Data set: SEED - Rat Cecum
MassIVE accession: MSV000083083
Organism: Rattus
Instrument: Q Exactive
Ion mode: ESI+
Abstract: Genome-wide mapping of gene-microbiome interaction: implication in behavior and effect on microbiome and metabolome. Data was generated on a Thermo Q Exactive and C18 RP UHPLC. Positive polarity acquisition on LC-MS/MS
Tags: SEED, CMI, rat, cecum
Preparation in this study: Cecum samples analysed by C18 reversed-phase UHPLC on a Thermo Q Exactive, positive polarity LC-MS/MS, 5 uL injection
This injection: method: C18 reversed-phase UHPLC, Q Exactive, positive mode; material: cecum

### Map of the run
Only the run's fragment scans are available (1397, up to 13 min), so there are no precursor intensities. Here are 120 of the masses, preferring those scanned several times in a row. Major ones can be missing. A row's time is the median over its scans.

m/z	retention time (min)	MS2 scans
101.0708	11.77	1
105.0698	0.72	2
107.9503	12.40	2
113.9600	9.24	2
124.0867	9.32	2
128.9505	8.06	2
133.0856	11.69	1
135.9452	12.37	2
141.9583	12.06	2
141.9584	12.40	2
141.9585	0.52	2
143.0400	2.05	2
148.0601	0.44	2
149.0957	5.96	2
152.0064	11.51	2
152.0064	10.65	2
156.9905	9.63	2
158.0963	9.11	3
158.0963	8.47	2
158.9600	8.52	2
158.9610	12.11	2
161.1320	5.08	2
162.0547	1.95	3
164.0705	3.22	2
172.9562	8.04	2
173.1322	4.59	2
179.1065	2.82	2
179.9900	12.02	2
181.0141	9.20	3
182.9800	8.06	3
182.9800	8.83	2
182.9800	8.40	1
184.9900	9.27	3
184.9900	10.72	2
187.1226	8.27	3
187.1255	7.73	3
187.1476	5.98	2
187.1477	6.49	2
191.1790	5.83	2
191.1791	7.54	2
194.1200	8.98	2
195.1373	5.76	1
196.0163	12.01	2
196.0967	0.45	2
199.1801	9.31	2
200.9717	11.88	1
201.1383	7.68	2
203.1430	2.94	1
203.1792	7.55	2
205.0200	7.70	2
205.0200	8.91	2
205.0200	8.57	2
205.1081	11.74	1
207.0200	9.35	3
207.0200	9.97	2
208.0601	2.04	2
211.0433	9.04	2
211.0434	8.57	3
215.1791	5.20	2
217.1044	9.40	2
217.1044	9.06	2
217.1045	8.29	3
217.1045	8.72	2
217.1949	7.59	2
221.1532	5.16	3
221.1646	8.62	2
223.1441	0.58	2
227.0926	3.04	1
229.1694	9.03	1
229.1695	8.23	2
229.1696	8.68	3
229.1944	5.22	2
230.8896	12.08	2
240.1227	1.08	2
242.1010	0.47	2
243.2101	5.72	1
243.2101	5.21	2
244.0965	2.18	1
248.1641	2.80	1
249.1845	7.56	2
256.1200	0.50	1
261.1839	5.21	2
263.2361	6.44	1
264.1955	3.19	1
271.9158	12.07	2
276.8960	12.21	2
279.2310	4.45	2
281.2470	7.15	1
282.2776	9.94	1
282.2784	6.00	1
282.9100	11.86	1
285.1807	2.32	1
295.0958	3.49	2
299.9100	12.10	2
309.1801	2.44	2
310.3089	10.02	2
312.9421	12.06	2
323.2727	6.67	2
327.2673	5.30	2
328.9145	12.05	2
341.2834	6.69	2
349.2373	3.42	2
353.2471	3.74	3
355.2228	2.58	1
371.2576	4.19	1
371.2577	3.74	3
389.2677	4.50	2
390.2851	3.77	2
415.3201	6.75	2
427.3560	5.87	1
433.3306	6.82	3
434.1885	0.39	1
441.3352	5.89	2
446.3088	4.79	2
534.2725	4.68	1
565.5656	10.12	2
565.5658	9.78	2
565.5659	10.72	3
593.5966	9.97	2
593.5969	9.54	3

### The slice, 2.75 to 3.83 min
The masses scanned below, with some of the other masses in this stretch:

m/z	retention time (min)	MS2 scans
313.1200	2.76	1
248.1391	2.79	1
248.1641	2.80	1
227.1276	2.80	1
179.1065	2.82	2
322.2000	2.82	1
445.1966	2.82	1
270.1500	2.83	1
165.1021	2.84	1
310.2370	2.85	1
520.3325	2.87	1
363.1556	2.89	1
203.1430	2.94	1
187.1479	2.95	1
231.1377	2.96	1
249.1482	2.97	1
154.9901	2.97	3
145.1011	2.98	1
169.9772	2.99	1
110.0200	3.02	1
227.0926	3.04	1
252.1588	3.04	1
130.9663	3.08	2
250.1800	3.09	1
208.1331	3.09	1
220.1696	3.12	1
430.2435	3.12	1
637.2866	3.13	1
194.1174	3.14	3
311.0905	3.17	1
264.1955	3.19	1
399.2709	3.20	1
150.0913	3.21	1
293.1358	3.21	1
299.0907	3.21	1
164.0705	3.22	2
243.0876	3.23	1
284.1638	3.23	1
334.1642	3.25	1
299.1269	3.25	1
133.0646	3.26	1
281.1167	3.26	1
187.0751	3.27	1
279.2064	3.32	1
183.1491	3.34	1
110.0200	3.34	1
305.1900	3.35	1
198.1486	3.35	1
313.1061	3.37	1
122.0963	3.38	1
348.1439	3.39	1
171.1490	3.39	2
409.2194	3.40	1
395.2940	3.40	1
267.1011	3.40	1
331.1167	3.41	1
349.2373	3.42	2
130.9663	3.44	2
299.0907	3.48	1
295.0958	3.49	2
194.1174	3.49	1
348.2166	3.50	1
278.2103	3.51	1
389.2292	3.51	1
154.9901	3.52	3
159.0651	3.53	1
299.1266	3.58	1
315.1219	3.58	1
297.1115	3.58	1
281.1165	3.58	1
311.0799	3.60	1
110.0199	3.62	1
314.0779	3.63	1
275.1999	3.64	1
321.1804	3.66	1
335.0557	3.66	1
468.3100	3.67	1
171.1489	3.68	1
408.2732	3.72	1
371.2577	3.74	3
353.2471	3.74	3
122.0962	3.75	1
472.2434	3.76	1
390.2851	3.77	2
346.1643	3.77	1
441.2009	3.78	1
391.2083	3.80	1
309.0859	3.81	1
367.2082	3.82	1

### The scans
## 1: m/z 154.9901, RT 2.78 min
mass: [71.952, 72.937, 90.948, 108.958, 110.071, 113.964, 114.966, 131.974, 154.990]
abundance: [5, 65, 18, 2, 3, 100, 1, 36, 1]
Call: Reads as inorganic or metal-containing ion. Confidence 0.80.

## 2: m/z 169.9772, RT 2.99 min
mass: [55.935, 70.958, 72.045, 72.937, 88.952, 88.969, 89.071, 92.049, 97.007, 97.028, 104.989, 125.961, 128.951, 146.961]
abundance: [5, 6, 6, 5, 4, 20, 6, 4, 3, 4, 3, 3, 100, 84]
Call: Reads as inorganic or metal-containing ion. Confidence 0.80.

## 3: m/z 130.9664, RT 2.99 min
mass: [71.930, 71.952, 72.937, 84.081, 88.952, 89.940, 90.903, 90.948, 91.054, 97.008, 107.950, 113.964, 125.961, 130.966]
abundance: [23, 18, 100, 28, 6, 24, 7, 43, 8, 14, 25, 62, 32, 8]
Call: Reads as inorganic or metal-containing ion. Confidence 0.80.

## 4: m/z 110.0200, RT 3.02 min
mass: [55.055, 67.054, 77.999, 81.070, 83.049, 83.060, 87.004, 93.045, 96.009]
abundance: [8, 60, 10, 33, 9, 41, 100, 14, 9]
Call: Reads as inorganic or metal-containing ion. A better scan would help confirm this. Confidence 0.90.

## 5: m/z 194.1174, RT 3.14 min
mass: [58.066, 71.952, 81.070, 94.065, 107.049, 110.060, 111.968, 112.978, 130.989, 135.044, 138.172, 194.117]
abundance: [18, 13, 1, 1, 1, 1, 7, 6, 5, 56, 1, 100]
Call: Likely formula C11H16NO2 ([M]+, ion C11H16NO2+). Confidence 0.81.
Candidates for C11H16NO2 [M]+, with the chance of each:
  0.48 (4-carboxyphenyl)methyl-trimethylazanium, C[N+](C)(C)Cc1ccc(C(=O)O)cc1
  0.03 (3-carboxyphenyl)methyl-trimethylazanium, C[N+](C)(C)Cc1cccc(C(=O)O)c1
  0.49 none of these
Peak formulas, by exact mass:
  58.066: C3H8N+
  135.044: C8H7O2+ (C3H9N lost)
  194.117: precursor

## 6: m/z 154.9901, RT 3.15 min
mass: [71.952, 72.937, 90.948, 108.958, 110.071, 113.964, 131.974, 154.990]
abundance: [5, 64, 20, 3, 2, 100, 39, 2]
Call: Reads as inorganic or metal-containing ion. Confidence 0.80.

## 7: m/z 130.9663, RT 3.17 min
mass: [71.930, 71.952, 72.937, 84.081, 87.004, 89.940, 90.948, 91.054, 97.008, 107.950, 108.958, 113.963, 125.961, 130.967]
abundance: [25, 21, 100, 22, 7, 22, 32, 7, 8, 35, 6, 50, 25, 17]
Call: Reads as inorganic or metal-containing ion. Confidence 0.80.

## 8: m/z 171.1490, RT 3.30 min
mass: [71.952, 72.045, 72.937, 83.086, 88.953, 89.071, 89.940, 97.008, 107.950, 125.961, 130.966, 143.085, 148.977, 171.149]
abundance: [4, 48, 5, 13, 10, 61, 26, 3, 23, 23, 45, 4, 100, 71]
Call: Tentative composition C9H19N2O+. Some main peaks are unassigned, so the spectrum may be mixed.

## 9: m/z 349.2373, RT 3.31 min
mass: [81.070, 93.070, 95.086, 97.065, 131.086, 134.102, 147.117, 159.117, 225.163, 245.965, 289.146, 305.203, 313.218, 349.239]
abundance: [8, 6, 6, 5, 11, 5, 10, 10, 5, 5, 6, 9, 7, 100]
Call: Tentative composition C21H33O4+. Confidence 0.79.
Candidates, with the chance of each:
  0.13 5beta-dihydrocorticosterone, CC12CC(O)C3C(CCC4CC(=O)CCC43C)C1CCC2C(=O)CO as [M+H]+
  0.10 17alpha,21-Dihydroxypregnenolone, CC12CCC(O)CC1=CCC1C2CCC2(C)C1CCC2(O)C(=O)CO as [M+H]+
  0.09 CC12CCC(O)CC1CCC1C2C(O)CC2(C)C1CCC2(O)C(=O)CO as [M+H-H2O]+
  0.05 CC(=O)OC1CCC2C3CC(O)C4CC(=O)CCC4(C)C3CCC12C as [M+H]+
  0.04 C=C(C)C1CC2(C)C(C)CC(=O)CC2C(OC(=O)CC(C)=CC)C1O as [M+H]+
  0.59 none of these
Peak formulas, by exact mass:
  81.070: C6H9+
  93.070: C7H9+
  95.086: C7H11+
  97.065: C6H9O+
  131.086: C10H11+
  147.117: C11H15+
  159.117: C12H15+
  349.239: precursor

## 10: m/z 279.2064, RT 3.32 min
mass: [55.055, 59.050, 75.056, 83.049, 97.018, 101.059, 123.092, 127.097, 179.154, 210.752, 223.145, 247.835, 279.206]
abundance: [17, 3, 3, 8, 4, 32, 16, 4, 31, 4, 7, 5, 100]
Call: Tentative composition C16H27N2O2+. Confidence 0.87.
Peak formulas, by exact mass:
  55.055: C4H7+
  59.050: C3H7O+
  75.056: C2H7N2O+
  83.049: C5H7O+
  101.059: C5H9O2+
  123.092: C7H11N2+
  179.154: C11H19N2+
  279.206: precursor

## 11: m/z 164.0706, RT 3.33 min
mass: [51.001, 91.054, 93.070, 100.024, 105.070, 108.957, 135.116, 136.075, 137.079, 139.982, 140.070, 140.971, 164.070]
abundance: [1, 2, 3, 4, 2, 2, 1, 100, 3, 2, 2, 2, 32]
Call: The ion is C9H10NO2+. A better scan would help confirm this. Confidence 0.96.
Peak formulas, by exact mass:
  136.075: C8H10NO+ (CO lost)
  164.070: precursor

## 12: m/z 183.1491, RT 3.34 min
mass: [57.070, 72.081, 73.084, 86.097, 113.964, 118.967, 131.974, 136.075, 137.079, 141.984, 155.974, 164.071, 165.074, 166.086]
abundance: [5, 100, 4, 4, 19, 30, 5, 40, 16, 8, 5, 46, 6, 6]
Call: The ion is C10H19N2O+. Some main peaks are unassigned, so the spectrum may be mixed.

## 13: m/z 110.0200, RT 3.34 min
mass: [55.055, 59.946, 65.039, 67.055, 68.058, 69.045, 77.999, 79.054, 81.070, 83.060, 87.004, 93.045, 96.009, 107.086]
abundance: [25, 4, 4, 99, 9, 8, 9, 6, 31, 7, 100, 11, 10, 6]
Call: Reads as inorganic or metal-containing ion. A better scan would help confirm this. Confidence 0.90.

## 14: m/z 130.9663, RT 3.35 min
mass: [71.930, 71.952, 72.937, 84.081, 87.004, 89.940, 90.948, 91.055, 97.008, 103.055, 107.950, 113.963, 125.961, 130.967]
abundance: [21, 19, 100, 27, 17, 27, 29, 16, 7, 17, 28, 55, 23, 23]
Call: Reads as inorganic or metal-containing ion. Confidence 0.80.

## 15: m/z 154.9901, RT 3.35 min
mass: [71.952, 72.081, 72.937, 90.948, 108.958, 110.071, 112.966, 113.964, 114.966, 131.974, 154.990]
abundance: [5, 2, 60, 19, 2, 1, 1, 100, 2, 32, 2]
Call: Reads as inorganic or metal-containing ion. Confidence 0.80.

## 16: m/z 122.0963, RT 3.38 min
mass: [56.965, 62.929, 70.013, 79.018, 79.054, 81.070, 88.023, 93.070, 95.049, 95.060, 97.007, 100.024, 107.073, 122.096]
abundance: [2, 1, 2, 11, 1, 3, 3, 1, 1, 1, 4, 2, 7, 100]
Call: Likely formula C8H11N ([M+H]+, ion C8H12N+).

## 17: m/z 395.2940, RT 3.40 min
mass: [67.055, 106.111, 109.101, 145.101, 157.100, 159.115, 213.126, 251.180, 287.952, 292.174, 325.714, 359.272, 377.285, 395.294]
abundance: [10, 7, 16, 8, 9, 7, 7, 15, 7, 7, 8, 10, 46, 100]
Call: Tentative composition C27H39O2+. Confidence 0.83.
Candidates, with the chance of each:
  0.10 CC12CCC(O)CC1=CCC1C2CCC2(C)C1CC1C3CCCCC3=CC(=O)C12 as [M+H]+
  0.06 CC12CCC3C(CCC4CC(O)(CCc5ccccc5)CCC43C)C1CCC2=O as [M+H]+
  0.04 C=C1C(=CC=C(CCC)c2cccc(CCCCCC(C)(C)O)c2)CC(O)CC1O as [M+H-H2O]+
  0.80 none of these
Peak formulas, by exact mass:
  67.055: C5H7+
  109.101: C8H13+
  145.101: C11H13+
  157.100: C12H13+
  359.272: C27H35+ (2 H2O lost)
  377.285: C27H37O+ (H2O lost)
  395.294: precursor

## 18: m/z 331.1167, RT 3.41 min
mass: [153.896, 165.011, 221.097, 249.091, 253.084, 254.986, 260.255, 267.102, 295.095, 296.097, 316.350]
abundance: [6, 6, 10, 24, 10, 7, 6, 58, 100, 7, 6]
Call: Likely formula C18H18O6 ([M+H]+, ion C18H19O6+). Confidence 0.88.
Candidates for C18H18O6 [M+H]+, with the chance of each:
  0.26 O=C(O)CCc1ccc(O)c(-c2cc(CCC(=O)O)ccc2O)c1
  0.08 O=C(O)CCc1ccc(Oc2cc(CCC(=O)O)ccc2O)cc1
  0.66 none of these
Peak formulas, by exact mass:
  221.097: C16H13O+
  249.091: C17H13O2+
  267.102: C17H15O3+ (CH2O2 + H2O lost)
  295.095: C18H15O4+ (2 H2O lost)

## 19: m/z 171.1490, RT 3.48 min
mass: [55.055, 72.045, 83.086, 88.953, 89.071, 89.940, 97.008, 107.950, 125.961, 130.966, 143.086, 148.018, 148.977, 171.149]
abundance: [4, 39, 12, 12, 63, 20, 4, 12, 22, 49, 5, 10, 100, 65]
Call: Tentative composition C9H19N2O+. Some main peaks are unassigned, so the spectrum may be mixed.

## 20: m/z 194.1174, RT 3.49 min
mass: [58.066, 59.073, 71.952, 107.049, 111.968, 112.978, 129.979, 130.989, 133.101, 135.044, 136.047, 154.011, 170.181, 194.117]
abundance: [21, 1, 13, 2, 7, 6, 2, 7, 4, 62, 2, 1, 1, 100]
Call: Likely formula C11H16NO2 ([M]+, ion C11H16NO2+). Confidence 0.81.
Candidates for C11H16NO2 [M]+, with the chance of each:
  0.48 (4-carboxyphenyl)methyl-trimethylazanium, C[N+](C)(C)Cc1ccc(C(=O)O)cc1
  0.03 (3-carboxyphenyl)methyl-trimethylazanium, C[N+](C)(C)Cc1cccc(C(=O)O)c1
  0.49 none of these
Peak formulas, by exact mass:
  58.066: C3H8N+
  133.101: C10H13+ (CH3NO2 lost)
  135.044: C8H7O2+ (C3H9N lost)
  194.117: precursor

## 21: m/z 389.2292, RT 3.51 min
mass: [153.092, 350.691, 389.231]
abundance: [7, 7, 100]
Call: The ion is C21H34NaO5+. A better scan would help confirm this.

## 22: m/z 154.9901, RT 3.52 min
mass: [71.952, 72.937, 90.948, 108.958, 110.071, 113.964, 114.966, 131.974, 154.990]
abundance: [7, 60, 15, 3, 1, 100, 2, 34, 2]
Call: Reads as inorganic or metal-containing ion. Confidence 0.80.

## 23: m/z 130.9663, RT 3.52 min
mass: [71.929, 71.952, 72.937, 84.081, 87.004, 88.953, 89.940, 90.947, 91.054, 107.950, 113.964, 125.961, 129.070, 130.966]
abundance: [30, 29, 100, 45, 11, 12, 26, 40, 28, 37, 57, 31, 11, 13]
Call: Reads as inorganic or metal-containing ion. Confidence 0.80.

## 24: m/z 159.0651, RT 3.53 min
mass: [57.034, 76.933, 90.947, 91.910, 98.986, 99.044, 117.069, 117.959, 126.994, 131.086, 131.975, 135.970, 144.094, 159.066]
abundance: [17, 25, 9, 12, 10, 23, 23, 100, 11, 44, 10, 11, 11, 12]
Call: Tentative composition C7H11O4+. A better scan would help confirm this.

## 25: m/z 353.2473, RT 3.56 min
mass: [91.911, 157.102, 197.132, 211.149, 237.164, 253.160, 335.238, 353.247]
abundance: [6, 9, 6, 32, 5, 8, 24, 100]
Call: Tentative composition C24H33O2+. Confidence 0.78. Class: Steroids and steroid derivatives.
Peak formulas, by exact mass:
  157.102: C12H13+
  197.132: C15H17+
  211.149: C16H19+
  237.164: C18H21+
  353.247: precursor

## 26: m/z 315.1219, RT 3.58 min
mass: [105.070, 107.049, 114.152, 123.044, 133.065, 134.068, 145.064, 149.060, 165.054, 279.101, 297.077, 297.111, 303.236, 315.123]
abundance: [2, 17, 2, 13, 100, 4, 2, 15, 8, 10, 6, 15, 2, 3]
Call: Likely formula C18H18O5 ([M+H]+, ion C18H19O5+). Confidence 0.98. Class: Furanoid lignans.
Candidates for C18H18O5 [M+H]+, with the chance of each:
  0.26 5-Hydroxyenterolactone, O=C1OCC(Cc2cccc(O)c2)C1Cc1cc(O)cc(O)c1
  0.10 4'-Hydroxyenterolactone, O=C1OCC(Cc2ccc(O)c(O)c2)C1Cc1cccc(O)c1
  0.08 4-Hydroxyenterolactone, O=C1OCC(Cc2cccc(O)c2)C1Cc1ccc(O)c(O)c1
  0.04 6'-Hydroxyenterolactone, O=C1OCC(Cc2cc(O)ccc2O)C1Cc1cccc(O)c1
  0.04 6-Hydroxyenterolactone, O=C1OCC(Cc2cccc(O)c2)C1Cc1cc(O)ccc1O
  0.48 none of these
Peak formulas, by exact mass:
  107.049: C7H7O+
  123.044: C7H7O2+
  133.065: C9H9O+
  149.060: C9H9O2+
  165.054: C9H9O3+
  279.101: C18H15O3+ (2 H2O lost)
  297.111: C18H17O4+ (H2O lost)
  315.123: precursor

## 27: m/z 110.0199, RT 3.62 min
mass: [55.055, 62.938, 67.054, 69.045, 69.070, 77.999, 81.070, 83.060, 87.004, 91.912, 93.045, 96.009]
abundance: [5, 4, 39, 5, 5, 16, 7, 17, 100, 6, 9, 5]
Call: Reads as inorganic or metal-containing ion. A better scan would help confirm this. Confidence 0.90.

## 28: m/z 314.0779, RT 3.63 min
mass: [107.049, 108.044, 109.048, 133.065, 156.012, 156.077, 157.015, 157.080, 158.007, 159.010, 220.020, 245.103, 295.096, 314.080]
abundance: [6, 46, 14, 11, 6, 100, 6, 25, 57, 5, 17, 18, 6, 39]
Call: Low-mass fragments fit 156.077 C6H10N3O2+, 108.044 C6H6NO+, 107.049 C7H7O+.

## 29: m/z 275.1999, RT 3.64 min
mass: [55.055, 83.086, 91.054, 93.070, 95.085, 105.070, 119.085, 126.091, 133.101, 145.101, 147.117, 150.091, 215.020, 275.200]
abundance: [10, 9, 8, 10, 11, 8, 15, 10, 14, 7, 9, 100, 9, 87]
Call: Tentative composition C18H27O2+.

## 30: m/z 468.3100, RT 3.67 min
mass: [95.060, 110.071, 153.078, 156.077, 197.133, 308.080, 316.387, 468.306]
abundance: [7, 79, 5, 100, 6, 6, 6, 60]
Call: Low-mass fragments fit 156.077 C6H10N3O2+, 110.071 C5H8N3+, 95.060 C5H7N2+.

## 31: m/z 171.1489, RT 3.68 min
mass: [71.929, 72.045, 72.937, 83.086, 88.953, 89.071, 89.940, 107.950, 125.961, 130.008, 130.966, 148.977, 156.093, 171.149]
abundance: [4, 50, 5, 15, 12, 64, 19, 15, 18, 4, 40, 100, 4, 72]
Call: Tentative composition C9H19N2O+.

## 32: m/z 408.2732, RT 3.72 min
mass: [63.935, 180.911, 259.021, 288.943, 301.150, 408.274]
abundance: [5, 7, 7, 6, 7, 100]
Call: Tentative composition C23H38NO5+.

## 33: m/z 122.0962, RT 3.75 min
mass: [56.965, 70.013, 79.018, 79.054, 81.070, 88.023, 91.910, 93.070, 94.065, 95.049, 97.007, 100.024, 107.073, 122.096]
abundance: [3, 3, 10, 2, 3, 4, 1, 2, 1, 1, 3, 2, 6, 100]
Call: The ion is C8H12N+.

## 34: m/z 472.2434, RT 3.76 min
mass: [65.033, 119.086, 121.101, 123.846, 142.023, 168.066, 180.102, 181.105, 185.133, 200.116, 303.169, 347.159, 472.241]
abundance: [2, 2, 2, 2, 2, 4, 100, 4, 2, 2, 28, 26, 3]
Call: Candidate ion formulas, none certain: C25H34N3O6+, score 0.47.

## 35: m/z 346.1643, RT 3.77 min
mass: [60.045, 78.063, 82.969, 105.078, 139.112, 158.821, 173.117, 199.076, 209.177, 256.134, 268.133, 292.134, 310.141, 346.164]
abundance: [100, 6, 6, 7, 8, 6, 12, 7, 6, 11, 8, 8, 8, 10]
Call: Tentative composition C19H24NO5+. Confidence 0.79.
Peak formulas, by exact mass:
  60.045: C2H6NO+
  139.112: C9H15O+
  173.117: C9H17O3+
  199.076: C13H11O2+
  256.134: C16H18NO2+ (C3H6O3 lost)
  268.133: C17H18NO2+ (C2H6O3 lost)
  292.134: C19H18NO2+ (3 H2O lost)
  346.164: precursor

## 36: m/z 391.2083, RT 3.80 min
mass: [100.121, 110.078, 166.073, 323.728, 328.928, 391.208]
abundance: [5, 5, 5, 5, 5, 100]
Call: Tentative composition C20H32NaO6+.

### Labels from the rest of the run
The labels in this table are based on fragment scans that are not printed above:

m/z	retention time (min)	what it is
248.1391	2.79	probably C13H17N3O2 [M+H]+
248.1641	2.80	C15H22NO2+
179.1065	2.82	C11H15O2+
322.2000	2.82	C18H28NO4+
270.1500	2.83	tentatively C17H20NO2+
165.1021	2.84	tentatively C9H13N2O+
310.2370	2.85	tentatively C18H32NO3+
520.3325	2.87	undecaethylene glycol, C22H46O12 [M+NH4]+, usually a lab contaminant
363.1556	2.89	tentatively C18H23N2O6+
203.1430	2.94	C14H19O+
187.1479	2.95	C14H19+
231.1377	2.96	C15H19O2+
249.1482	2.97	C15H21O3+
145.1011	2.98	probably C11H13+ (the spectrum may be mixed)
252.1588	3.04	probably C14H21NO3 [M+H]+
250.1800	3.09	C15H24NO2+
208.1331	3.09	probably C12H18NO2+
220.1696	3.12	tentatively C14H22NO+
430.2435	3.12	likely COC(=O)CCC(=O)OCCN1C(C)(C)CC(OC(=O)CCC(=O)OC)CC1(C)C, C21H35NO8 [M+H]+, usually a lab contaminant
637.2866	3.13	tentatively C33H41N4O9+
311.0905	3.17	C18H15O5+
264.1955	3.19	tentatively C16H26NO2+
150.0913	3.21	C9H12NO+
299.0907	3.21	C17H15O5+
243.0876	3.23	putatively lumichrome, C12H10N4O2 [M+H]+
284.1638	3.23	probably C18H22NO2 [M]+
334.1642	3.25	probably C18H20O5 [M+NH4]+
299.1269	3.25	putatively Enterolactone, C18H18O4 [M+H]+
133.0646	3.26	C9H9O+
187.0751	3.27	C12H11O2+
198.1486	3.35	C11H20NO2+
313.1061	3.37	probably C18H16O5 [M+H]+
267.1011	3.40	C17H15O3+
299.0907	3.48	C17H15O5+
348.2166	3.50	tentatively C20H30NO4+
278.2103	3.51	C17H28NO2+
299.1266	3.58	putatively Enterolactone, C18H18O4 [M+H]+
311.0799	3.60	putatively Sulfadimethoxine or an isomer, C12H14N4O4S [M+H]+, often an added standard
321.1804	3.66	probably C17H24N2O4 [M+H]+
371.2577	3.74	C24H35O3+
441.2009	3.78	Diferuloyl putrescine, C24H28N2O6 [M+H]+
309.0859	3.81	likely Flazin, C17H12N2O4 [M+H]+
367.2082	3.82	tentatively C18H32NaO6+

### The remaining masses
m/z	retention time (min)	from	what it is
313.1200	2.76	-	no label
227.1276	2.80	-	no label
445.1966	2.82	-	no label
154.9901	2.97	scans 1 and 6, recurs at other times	probably an inorganic or metal-containing ion (perhaps background, or a peak's tail)
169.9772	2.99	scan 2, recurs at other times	probably an inorganic or metal-containing ion (perhaps background, or a peak's tail)
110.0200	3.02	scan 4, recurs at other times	probably an inorganic or metal-containing ion (perhaps background, or a peak's tail)
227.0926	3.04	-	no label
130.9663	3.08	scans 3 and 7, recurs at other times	probably an inorganic or metal-containing ion (perhaps background, or a peak's tail)
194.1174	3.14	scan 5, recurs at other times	probably C11H16NO2 [M]+ (perhaps background, or a peak's tail)
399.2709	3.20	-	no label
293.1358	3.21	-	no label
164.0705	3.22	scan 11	probably C9H10NO2+
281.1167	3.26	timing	probably [M+H-H2O]+ of the molecule that gives 299.1269 (putatively Enterolactone)
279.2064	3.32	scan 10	tentatively C16H27N2O2+
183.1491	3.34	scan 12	probably C10H19N2O+ (the spectrum may be mixed)
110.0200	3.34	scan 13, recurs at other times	probably an inorganic or metal-containing ion (perhaps background, or a peak's tail)
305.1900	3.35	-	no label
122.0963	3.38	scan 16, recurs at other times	probably C8H11N [M+H]+ (perhaps background, or a peak's tail)
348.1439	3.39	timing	probably [M+NH4]+ of the molecule that gives 331.1167 (C18H18O6)
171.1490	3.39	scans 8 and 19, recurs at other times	tentatively C9H19N2O+ (the spectrum may be mixed) (perhaps background, or a peak's tail)
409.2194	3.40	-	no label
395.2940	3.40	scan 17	tentatively C27H39O2+
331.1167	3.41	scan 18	probably C18H18O6 [M+H]+
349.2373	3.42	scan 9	tentatively C21H33O4+
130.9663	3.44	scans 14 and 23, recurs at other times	probably an inorganic or metal-containing ion (perhaps background, or a peak's tail)
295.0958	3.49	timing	probably [M+H-2H2O]+ of the molecule that gives 331.1167 (C18H18O6)
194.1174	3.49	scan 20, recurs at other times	probably C11H16NO2 [M]+ (perhaps background, or a peak's tail)
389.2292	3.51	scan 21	probably C21H34NaO5+
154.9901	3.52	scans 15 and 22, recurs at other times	probably an inorganic or metal-containing ion (perhaps background, or a peak's tail)
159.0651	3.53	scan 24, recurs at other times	tentatively C7H11O4+ (perhaps background, or a peak's tail)
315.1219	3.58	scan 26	probably C18H18O5 [M+H]+
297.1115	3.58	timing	probably [M+H-H2O]+ of the molecule that gives 315.1219 (C18H18O5)
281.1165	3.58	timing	probably [M+H-H2O]+ of the molecule that gives 299.1266 (putatively Enterolactone)
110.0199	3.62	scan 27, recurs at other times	probably an inorganic or metal-containing ion (perhaps background, or a peak's tail)
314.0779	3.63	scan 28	no label
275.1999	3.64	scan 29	tentatively C18H27O2+
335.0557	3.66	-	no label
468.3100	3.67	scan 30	no label
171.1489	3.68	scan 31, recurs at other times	tentatively C9H19N2O+ (perhaps background, or a peak's tail)
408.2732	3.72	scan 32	tentatively C23H38NO5+
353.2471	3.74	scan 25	tentatively C24H33O2+
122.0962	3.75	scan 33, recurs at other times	probably C8H12N+ (perhaps background, or a peak's tail)
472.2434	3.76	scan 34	no label
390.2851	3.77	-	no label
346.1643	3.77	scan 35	tentatively C19H24NO5+
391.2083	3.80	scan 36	tentatively C20H32NaO6+

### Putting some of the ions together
- At 3.25 min, 2 masses probably come from one molecule, putatively Enterolactone (C18H18O4): 299.1269 [M+H]+ and 281.1167 [M+H-H2O]+.
- At 3.41 min, 3 masses probably come from one molecule, C18H18O6: 331.1167 [M+H]+, 348.1439 [M+NH4]+ and 295.0958 [M+H-2H2O]+.
- At 3.58 min, 2 masses probably come from one molecule, putatively Enterolactone (C18H18O4): 299.1266 [M+H]+ and 281.1165 [M+H-H2O]+.
- At 3.58 min, 2 masses probably come from one molecule, C18H18O5: 315.1219 [M+H]+ and 297.1115 [M+H-H2O]+.